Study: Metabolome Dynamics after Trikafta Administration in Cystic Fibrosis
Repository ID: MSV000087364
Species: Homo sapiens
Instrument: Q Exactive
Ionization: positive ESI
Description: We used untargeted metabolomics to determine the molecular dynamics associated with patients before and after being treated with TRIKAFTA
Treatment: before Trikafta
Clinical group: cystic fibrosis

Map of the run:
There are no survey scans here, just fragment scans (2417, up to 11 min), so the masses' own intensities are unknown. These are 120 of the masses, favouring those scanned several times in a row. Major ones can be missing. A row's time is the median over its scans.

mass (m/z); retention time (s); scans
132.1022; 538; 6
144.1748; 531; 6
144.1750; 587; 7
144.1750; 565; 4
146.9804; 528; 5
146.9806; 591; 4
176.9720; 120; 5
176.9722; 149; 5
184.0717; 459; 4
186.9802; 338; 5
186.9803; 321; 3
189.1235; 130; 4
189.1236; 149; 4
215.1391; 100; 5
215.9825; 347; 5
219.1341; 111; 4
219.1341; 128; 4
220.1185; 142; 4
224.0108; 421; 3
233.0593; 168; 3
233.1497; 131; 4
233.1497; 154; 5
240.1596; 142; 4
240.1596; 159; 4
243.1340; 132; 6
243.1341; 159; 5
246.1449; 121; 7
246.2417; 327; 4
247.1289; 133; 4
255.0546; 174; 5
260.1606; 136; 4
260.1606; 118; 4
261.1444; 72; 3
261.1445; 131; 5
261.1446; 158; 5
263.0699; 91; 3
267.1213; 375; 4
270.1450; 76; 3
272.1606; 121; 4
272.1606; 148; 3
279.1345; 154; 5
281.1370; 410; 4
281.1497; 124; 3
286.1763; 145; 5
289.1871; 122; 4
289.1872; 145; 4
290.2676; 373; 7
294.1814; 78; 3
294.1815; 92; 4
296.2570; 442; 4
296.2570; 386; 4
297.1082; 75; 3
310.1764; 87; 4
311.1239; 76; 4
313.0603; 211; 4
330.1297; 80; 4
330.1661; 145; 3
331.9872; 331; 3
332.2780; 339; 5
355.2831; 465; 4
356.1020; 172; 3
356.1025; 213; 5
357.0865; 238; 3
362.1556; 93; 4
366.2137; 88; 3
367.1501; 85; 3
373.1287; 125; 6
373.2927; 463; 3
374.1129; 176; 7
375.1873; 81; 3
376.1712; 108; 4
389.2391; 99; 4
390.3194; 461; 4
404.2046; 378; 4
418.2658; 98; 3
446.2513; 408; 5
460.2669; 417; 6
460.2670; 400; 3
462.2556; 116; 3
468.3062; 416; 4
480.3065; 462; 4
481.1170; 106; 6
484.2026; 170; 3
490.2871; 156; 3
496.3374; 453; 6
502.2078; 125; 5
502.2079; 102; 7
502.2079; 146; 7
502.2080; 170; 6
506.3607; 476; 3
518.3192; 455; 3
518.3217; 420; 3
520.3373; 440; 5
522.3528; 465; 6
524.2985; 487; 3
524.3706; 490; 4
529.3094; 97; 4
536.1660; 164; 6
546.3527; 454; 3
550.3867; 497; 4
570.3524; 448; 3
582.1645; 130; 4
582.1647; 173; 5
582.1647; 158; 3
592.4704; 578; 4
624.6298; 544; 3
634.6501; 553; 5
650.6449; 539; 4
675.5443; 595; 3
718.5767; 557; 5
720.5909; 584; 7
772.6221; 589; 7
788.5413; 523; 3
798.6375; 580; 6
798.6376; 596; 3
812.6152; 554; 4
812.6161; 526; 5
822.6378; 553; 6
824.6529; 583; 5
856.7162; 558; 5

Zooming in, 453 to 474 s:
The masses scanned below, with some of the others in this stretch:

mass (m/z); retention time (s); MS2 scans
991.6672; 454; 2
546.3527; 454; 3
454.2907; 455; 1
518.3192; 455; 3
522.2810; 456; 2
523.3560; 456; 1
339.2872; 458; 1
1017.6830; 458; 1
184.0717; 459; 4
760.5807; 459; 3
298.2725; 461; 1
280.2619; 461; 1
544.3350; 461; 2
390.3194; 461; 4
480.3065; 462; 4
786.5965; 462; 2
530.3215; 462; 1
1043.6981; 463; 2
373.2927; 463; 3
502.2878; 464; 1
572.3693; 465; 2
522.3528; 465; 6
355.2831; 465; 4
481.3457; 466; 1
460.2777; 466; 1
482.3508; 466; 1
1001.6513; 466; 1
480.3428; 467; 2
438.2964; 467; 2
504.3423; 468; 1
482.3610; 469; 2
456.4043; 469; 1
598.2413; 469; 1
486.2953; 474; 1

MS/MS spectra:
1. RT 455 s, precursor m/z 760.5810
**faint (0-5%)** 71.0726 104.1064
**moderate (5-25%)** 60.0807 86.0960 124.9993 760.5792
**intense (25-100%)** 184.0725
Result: Fragments are those of a phosphatidylcholine. Mass fits PC 34:1, C42H82NO8P, as [M+H]+.
Peak assignments:
- 760.5792 C42H83NO8P+ precursor
- 184.0725 C5H15NO4P+
- 124.9993 C2H6O4P+
- 86.0960 C5H12N+
- 60.0807 C3H10N+

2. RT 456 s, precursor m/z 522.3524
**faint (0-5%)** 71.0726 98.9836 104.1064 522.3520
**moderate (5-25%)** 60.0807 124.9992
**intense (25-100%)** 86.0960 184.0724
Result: Lipid: LPC 18:1 (C26H52NO7P, [M+H]+).
Peak assignments:
- 522.3520 C26H53NO7P+ precursor
- 184.0724 C5H15NO4P+
- 124.9992 C2H6O4P+
- 104.1064 C5H14NO+
- 86.0960 C5H12N+
- 60.0807 C3H10N+

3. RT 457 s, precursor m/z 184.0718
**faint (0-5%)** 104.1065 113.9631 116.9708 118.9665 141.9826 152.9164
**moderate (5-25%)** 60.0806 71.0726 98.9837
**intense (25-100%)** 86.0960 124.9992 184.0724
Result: The ion is C5H15NO4P+. May be an in-source fragment. (p = 1.00).
Peak assignments:
- 184.0724 C5H15NO4P+ precursor
- 124.9992 C2H6O4P+ (loss of C3H9N)
- 104.1065 C5H14NO+ (loss of HPO3)
- 98.9837 H4O4P+ (loss of C5H11N)
- 86.0960 C5H12N+ (loss of H3PO4)
- 60.0806 C3H10N+

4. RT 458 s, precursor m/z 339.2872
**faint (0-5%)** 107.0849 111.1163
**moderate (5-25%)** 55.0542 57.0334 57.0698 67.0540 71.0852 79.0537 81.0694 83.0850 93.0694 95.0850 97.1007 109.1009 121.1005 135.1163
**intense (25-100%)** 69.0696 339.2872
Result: Best ion formula, uncertain: C21H39O3+. May be an in-source fragment. (p = 0.84).
Peak assignments:
- 339.2872 C21H39O3+ precursor
- 135.1163 C10H15+
- 121.1005 C9H13+
- 111.1163 C8H15+
- 109.1009 C8H13+
- 107.0849 C8H11+
- 97.1007 C7H13+
- 95.0850 C7H11+
- 93.0694 C7H9+
- 83.0850 C6H11+
- 81.0694 C6H9+
- 79.0537 C6H7+
- 71.0852 C5H11+
- 69.0696 C5H9+
- 67.0540 C5H7+
- 57.0698 C4H9+
- 57.0334 C3H5O+
- 55.0542 C4H7+

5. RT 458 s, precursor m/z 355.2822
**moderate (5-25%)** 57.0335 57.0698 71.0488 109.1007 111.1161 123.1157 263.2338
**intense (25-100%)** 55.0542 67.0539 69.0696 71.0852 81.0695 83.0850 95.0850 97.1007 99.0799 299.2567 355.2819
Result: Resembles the [M+H-H2O]+ spectrum of MG 16:1 (m/z 311.2581); the precursor differs by +C2H4O. Ion formula C21H39O4+. The formula is firmer than the structure.
Peak assignments:
- 355.2819 C21H39O4+ precursor
- 123.1157 C9H15+
- 111.1161 C8H15+
- 109.1007 C8H13+
- 99.0799 C6H11O+
- 97.1007 C7H13+
- 95.0850 C7H11+
- 83.0850 C6H11+
- 81.0695 C6H9+
- 71.0852 C5H11+
- 71.0488 C4H7O+
- 69.0696 C5H9+
- 67.0539 C5H7+
- 57.0698 C4H9+
- 57.0335 C3H5O+
- 55.0542 C4H7+

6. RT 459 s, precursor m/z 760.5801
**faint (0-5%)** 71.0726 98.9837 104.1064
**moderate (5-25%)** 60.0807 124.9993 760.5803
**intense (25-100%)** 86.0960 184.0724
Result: The ion is C42H83NO8P+. (p = 0.99).
Peak assignments:
- 760.5803 C42H83NO8P+ precursor
- 184.0724 C5H15NO4P+
- 124.9993 C2H6O4P+
- 86.0960 C5H12N+
- 60.0807 C3H10N+

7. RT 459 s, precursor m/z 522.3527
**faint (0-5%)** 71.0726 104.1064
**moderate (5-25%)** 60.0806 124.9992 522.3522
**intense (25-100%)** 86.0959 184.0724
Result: lysophosphatidylcholine; LPC 18:1; C26H52NO7P; [M+H]+. Double-bond position and branching are not determined.
Peak assignments:
- 522.3522 C26H53NO7P+ precursor
- 184.0724 C5H15NO4P+
- 124.9992 C2H6O4P+
- 86.0959 C5H12N+
- 60.0806 C3H10N+

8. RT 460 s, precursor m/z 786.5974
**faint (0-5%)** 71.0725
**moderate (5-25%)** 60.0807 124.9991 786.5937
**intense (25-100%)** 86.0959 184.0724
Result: Lipid: PC 36:2 (C44H84NO8P, [M+H]+).
Peak assignments:
- 786.5937 C44H85NO8P+ precursor
- 184.0724 C5H15NO4P+
- 124.9991 C2H6O4P+
- 86.0959 C5H12N+
- 60.0807 C3H10N+

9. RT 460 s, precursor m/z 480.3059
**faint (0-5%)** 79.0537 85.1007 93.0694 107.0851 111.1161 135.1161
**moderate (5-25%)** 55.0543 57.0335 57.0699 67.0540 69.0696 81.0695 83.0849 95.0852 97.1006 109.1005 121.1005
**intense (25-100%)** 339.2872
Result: Fragments are those of a lysophosphatidylethanolamine. Mass fits LPE 18:1, C23H46NO7P, as [M+H]+.
Peak assignments:
- 339.2872 C21H39O3+
- 135.1161 C10H15+
- 121.1005 C9H13+
- 111.1161 C8H15+
- 109.1005 C8H13+
- 97.1006 C7H13+
- 95.0852 C7H11+
- 93.0694 C7H9+
- 83.0849 C6H11+
- 81.0695 C6H9+
- 79.0537 C6H7+
- 69.0696 C5H9+
- 67.0540 C5H7+
- 57.0699 C4H9+
- 57.0335 C3H5O+
- 55.0543 C4H7+

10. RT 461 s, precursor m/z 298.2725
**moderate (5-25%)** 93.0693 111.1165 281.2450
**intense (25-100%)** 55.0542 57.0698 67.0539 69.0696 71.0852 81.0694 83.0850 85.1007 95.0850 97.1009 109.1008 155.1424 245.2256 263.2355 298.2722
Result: The ion is C18H36NO2+. (p = 1.00).
Peak assignments:
- 298.2722 C18H36NO2+ precursor
- 281.2450 C18H33O2+ (loss of NH3)
- 263.2355 C18H31O+ (loss of H2O + NH3)
- 245.2256 C18H29+ (loss of 2 H2O + NH3)
- 155.1424 C10H19O+
- 111.1165 C8H15+
- 109.1008 C8H13+
- 97.1009 C7H13+
- 95.0850 C7H11+
- 93.0693 C7H9+
- 85.1007 C6H13+
- 83.0850 C6H11+
- 81.0694 C6H9+
- 71.0852 C5H11+
- 69.0696 C5H9+
- 67.0539 C5H7+
- 57.0698 C4H9+
- 55.0542 C4H7+

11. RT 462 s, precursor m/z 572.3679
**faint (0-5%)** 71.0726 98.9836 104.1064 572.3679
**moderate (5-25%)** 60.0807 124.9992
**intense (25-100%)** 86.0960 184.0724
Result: lysophosphatidylcholine; LPC 22:4; C30H54NO7P; [M+H]+.
Peak assignments:
- 572.3679 C30H55NO7P+ precursor
- 184.0724 C5H15NO4P+
- 124.9992 C2H6O4P+
- 86.0960 C5H12N+
- 60.0807 C3H10N+

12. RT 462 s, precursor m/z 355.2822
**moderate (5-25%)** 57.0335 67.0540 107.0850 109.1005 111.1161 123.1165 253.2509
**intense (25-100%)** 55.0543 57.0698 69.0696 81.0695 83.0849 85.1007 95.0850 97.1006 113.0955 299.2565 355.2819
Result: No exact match. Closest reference: MG 16:1 ([M+H-H2O]+ 311.2581), shifted by +44.0262 (+C2H4O). Ion formula C21H39O4+. The link is tentative.
Peak assignments:
- 355.2819 C21H39O4+ precursor
- 123.1165 C9H15+
- 113.0955 C7H13O+
- 111.1161 C8H15+
- 109.1005 C8H13+
- 107.0850 C8H11+
- 97.1006 C7H13+
- 95.0850 C7H11+
- 85.1007 C6H13+
- 83.0849 C6H11+
- 81.0695 C6H9+
- 69.0696 C5H9+
- 67.0540 C5H7+
- 57.0698 C4H9+
- 57.0335 C3H5O+
- 55.0543 C4H7+

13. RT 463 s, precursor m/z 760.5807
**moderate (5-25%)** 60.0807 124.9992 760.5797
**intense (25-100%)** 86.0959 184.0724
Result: phosphatidylcholine; PC 34:1; C42H82NO8P; [M+H]+.
Peak assignments:
- 760.5797 C42H83NO8P+ precursor
- 184.0724 C5H15NO4P+
- 124.9992 C2H6O4P+
- 86.0959 C5H12N+
- 60.0807 C3H10N+

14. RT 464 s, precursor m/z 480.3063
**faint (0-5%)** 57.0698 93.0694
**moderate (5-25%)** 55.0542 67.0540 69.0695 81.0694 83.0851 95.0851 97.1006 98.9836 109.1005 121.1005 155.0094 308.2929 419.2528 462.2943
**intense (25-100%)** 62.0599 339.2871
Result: Lipid: LPE 18:1 (C23H46NO7P, [M+H]+).
Peak assignments:
- 462.2943 C23H45NO6P+ (loss of H2O)
- 419.2528 C21H40O6P+ (loss of C2H7NO)
- 339.2871 C21H39O3+
- 308.2929 C20H38NO+
- 155.0094 C3H8O5P+
- 121.1005 C9H13+
- 109.1005 C8H13+
- 98.9836 H4O4P+
- 97.1006 C7H13+
- 95.0851 C7H11+
- 93.0694 C7H9+
- 83.0851 C6H11+
- 81.0694 C6H9+
- 69.0695 C5H9+
- 67.0540 C5H7+
- 62.0599 C2H8NO+
- 57.0698 C4H9+
- 55.0542 C4H7+

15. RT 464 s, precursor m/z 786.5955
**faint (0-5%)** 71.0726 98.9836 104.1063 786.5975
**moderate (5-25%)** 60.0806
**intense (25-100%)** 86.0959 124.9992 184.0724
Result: The ion is C44H85NO8P+. (p = 1.00).
Peak assignments:
- 786.5975 C44H85NO8P+ precursor
- 184.0724 C5H15NO4P+
- 124.9992 C2H6O4P+
- 86.0959 C5H12N+
- 60.0806 C3H10N+

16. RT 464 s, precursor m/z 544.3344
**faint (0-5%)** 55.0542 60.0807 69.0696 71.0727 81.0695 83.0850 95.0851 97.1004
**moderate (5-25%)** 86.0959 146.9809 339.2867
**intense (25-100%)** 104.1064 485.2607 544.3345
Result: Elutes with scan 2, and together they fit one molecule, C26H52NO7P, as [M+H]+ there and [M+Na]+ here. [M+Na]+ of LPC 18:1, C26H52NO7P; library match, given at the level the spectrum supports. The chain is known only by its carbons and double bonds.
Peak assignments:
- 544.3345 C26H52NNaO7P+ precursor
- 485.2607 C23H43NaO7P+ (loss of C3H9N)
- 146.9809 C2H5NaO4P+
- 104.1064 C5H14NO+
- 97.1004 C7H13+
- 95.0851 C7H11+
- 86.0959 C5H12N+
- 83.0850 C6H11+
- 81.0695 C6H9+

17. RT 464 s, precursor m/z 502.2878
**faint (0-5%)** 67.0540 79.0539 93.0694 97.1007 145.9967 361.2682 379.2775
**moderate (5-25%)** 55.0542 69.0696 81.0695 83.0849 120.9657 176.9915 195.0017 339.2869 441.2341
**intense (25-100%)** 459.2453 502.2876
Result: Elutes with scan 9, and the two masses fit one molecule, C23H46NO7P, as [M+H]+ there and [M+Na]+ here. Tentative: LPE 18:1 (C23H46NO7P, [M+Na]+).
Peak assignments:
- 502.2876 C23H46NNaO7P+ precursor
- 459.2453 C21H41NaO7P+ (loss of C2H5N)
- 441.2341 C21H39NaO6P+ (loss of C2H7NO)
- 361.2682 C21H38NaO3+
- 195.0017 C3H9NaO6P+
- 176.9915 C3H7NaO5P+
- 145.9967 C2H6NNaO3P+

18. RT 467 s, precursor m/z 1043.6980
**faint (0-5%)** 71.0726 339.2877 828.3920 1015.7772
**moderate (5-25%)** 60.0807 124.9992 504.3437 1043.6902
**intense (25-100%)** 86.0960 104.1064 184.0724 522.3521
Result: Appears at about the same time as scan 2, and together they fit one molecule, C26H52NO7P, as [M+H]+ there and [2M+H]+ here. The ion is then C52H105N2O14P2+.
Peak assignments:
- 184.0724 C5H15NO4P+
- 104.1064 C5H14NO+
- 86.0960 C5H12N+
- 60.0807 C3H10N+

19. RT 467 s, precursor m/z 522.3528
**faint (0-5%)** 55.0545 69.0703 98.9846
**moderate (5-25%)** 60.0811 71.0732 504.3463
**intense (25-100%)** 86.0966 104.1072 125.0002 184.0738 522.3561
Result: LPC 18:1, C26H52NO7P, [M+H]+; lysophosphatidylcholine by its class-specific fragments. Double-bond position and branching are not determined.
Peak assignments:
- 522.3561 C26H53NO7P+ precursor
- 504.3463 C26H51NO6P+ (loss of H2O)
- 184.0738 C5H15NO4P+
- 125.0002 C2H6O4P+
- 104.1072 C5H14NO+
- 98.9846 H4O4P+
- 86.0966 C5H12N+
- 60.0811 C3H10N+

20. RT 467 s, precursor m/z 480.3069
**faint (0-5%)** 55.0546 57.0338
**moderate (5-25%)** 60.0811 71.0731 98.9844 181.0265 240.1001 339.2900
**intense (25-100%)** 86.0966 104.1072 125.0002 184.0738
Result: The ion is C23H47NO7P+. (p = 1.00).
Peak assignments:
- 339.2900 C21H39O3+
- 184.0738 C5H15NO4P+
- 181.0265 C5H10O5P+
- 125.0002 C2H6O4P+
- 104.1072 C5H14NO+
- 98.9844 H4O4P+
- 86.0966 C5H12N+
- 60.0811 C3H10N+

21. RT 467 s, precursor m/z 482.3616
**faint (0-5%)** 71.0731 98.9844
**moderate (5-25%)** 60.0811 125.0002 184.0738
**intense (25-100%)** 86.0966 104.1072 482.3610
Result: LPC O-16:0, C24H52NO6P, [M+H]+ (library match). Branching and the place of the chain on the backbone are not determined.
Peak assignments:
- 482.3610 C24H53NO6P+ precursor
- 184.0738 C5H15NO4P+
- 125.0002 C2H6O4P+
- 104.1072 C5H14NO+
- 86.0966 C5H12N+
- 60.0811 C3H10N+

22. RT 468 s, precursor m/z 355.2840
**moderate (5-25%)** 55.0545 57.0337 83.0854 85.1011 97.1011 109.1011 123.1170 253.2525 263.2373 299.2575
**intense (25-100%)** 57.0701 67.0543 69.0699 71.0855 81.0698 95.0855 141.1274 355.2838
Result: The ion is C21H39O4+. (p = 1.00).
Peak assignments:
- 355.2838 C21H39O4+ precursor
- 299.2575 C18H35O3+ (loss of C3H4O)
- 263.2373 C18H31O+ (loss of C3H8O3)
- 253.2525 C17H33O+
- 141.1274 C9H17O+
- 123.1170 C9H15+
- 109.1011 C8H13+
- 97.1011 C7H13+
- 95.0855 C7H11+
- 85.1011 C6H13+
- 83.0854 C6H11+
- 81.0698 C6H9+
- 71.0855 C5H11+
- 69.0699 C5H9+
- 67.0543 C5H7+
- 57.0701 C4H9+
- 57.0337 C3H5O+
- 55.0545 C4H7+

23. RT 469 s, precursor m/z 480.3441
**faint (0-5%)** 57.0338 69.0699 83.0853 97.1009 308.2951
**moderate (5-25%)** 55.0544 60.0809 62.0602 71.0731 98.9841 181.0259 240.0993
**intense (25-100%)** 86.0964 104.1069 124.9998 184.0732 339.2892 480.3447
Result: C24H50NO6P, [M+H]+: LPC O-16:1 or an isomer (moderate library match).
Peak assignments:
- 480.3447 C24H51NO6P+ precursor
- 339.2892 C21H39O3+
- 308.2951 C20H38NO+
- 240.0993 C8H19NO5P+
- 184.0732 C5H15NO4P+
- 181.0259 C5H10O5P+
- 124.9998 C2H6O4P+
- 104.1069 C5H14NO+
- 98.9841 H4O4P+
- 86.0964 C5H12N+
- 83.0853 C6H11+

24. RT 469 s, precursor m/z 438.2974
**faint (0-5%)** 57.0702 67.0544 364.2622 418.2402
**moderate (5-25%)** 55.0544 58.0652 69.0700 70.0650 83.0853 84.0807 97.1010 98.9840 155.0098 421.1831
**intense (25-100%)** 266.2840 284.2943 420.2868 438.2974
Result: C21H44NO6P, [M+H]+: LPE O-16:1 or an isomer (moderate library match).
Peak assignments:
- 438.2974 C21H45NO6P+ precursor
- 420.2868 C21H43NO5P+ (loss of H2O)
- 364.2622 C18H39NO4P+ (loss of C3H6O2)
- 284.2943 C18H38NO+
- 266.2840 C18H36N+
- 155.0098 C3H8O5P+
- 98.9840 H4O4P+
- 97.1010 C7H13+
- 84.0807 C5H10N+
- 83.0853 C6H11+

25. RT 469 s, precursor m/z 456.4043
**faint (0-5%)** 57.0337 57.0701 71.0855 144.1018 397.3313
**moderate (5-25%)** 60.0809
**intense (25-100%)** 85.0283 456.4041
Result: Fragments are those of a acylcarnitine. Mass fits CAR 20:0, C27H53NO4, as [M+H]+.
Peak assignments:
- 456.4041 C27H54NO4+ precursor
- 85.0283 C4H5O2+
- 60.0809 C3H10N+

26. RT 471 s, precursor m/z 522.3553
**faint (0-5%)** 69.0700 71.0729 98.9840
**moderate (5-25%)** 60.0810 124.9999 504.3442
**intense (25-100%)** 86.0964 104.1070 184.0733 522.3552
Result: Fragments are those of a lysophosphatidylcholine. Mass fits LPC 18:1, C26H52NO7P, as [M+H]+.
Peak assignments:
- 522.3552 C26H53NO7P+ precursor
- 504.3442 C26H51NO6P+ (loss of H2O)
- 184.0733 C5H15NO4P+
- 124.9999 C2H6O4P+
- 104.1070 C5H14NO+
- 86.0964 C5H12N+
- 60.0810 C3H10N+

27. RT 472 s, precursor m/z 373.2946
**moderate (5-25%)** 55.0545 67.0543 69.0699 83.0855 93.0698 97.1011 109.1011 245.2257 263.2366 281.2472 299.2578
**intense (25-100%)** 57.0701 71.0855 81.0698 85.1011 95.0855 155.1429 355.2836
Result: Lipid MG 18:1;O (C21H40O5, [M+H]+); chains and positions are not fixed. (p = 0.91).
Peak assignments:
- 355.2836 C21H39O4+ (loss of H2O)
- 299.2578 C18H35O3+ (loss of C3H6O2)
- 281.2472 C18H33O2+ (loss of C3H8O3)
- 263.2366 C18H31O+
- 245.2257 C18H29+
- 155.1429 C10H19O+
- 109.1011 C8H13+
- 97.1011 C7H13+
- 95.0855 C7H11+
- 93.0698 C7H9+
- 85.1011 C6H13+
- 83.0855 C6H11+
- 81.0698 C6H9+
- 71.0855 C5H11+
- 69.0699 C5H9+
- 67.0543 C5H7+
- 57.0701 C4H9+
- 55.0545 C4H7+

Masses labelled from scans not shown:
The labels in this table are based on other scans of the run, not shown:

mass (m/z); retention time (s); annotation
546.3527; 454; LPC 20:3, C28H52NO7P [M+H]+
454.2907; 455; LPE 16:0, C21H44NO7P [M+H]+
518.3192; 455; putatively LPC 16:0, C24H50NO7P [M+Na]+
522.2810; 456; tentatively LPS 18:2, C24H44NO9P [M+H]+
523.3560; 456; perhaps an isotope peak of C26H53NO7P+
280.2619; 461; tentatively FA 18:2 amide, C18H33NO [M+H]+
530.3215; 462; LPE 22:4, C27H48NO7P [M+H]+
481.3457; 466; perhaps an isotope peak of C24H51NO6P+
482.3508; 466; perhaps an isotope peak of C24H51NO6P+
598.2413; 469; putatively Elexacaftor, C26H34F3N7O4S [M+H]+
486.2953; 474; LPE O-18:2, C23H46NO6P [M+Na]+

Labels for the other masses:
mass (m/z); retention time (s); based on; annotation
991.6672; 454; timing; probably [2M+H]+ of the molecule that gives 518.3192 (putatively LPC 16:0)
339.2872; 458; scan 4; tentatively C21H39O3+
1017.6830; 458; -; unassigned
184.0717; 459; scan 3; C5H15NO4P+
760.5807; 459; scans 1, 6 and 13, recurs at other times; PC 34:1, C42H82NO8P [M+H]+ (perhaps background, or a peak's tail)
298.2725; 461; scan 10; C18H36NO2+
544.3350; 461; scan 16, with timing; probably [M+Na]+ of the molecule that gives 522.3528 (LPC 18:1)
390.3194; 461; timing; probably [M+NH4]+ of the molecule that gives 373.2927 (MG 18:1;O)
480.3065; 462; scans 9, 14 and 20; LPE 18:1, C23H46NO7P [M+H]+
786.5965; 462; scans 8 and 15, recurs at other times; PC 36:2, C44H84NO8P [M+H]+ (perhaps background, or a peak's tail)
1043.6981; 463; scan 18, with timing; probably [2M+H]+ of the molecule that gives 522.3528 (LPC 18:1)
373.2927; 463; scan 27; MG 18:1;O, C21H40O5 [M+H]+
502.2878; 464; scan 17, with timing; probably [M+Na]+ of the molecule that gives 480.3065 (LPE 18:1)
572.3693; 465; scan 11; LPC 22:4, C30H54NO7P [M+H]+
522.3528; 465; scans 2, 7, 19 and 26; LPC 18:1, C26H52NO7P [M+H]+
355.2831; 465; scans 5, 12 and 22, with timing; probably [M+H-H2O]+ of the molecule that gives 373.2927 (MG 18:1;O)
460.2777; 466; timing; probably [M+Na]+ of the molecule that gives 438.2964 (tentatively LPE O-16:1 or an isomer)
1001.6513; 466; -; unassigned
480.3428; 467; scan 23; tentatively LPC O-16:1 or an isomer, C24H50NO6P [M+H]+
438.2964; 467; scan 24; tentatively LPE O-16:1 or an isomer, C21H44NO6P [M+H]+
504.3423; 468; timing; probably [M+Na]+ of the molecule that gives 482.3610 (putatively LPC O-16:0)
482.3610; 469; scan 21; putatively LPC O-16:0, C24H52NO6P [M+H]+
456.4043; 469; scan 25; CAR 20:0, C27H53NO4 [M+H]+

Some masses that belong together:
- At 455 s, 2 masses probably come from one molecule, putatively LPC 16:0 (C24H50NO7P): 518.3192 [M+Na]+ and 991.6672 [2M+H]+.
- At 462 s, 2 masses probably come from one molecule, LPE 18:1 (C23H46NO7P): 480.3065 [M+H]+ and 502.2878 [M+Na]+.
- At 463 s, 3 masses probably come from one molecule, MG 18:1;O (C21H40O5): 373.2927 [M+H]+, 390.3194 [M+NH4]+ and 355.2831 [M+H-H2O]+.
- At 465 s, 3 masses probably come from one molecule, LPC 18:1 (C26H52NO7P): 522.3528 [M+H]+, 544.3350 [M+Na]+ and 1043.6981 [2M+H]+.
- At 467 s, 2 masses probably come from one molecule, tentatively LPE O-16:1 or an isomer (C21H44NO6P): 438.2964 [M+H]+ and 460.2777 [M+Na]+.
- At 469 s, 2 masses probably come from one molecule, putatively LPC O-16:0 (C24H52NO6P): 482.3610 [M+H]+ and 504.3423 [M+Na]+.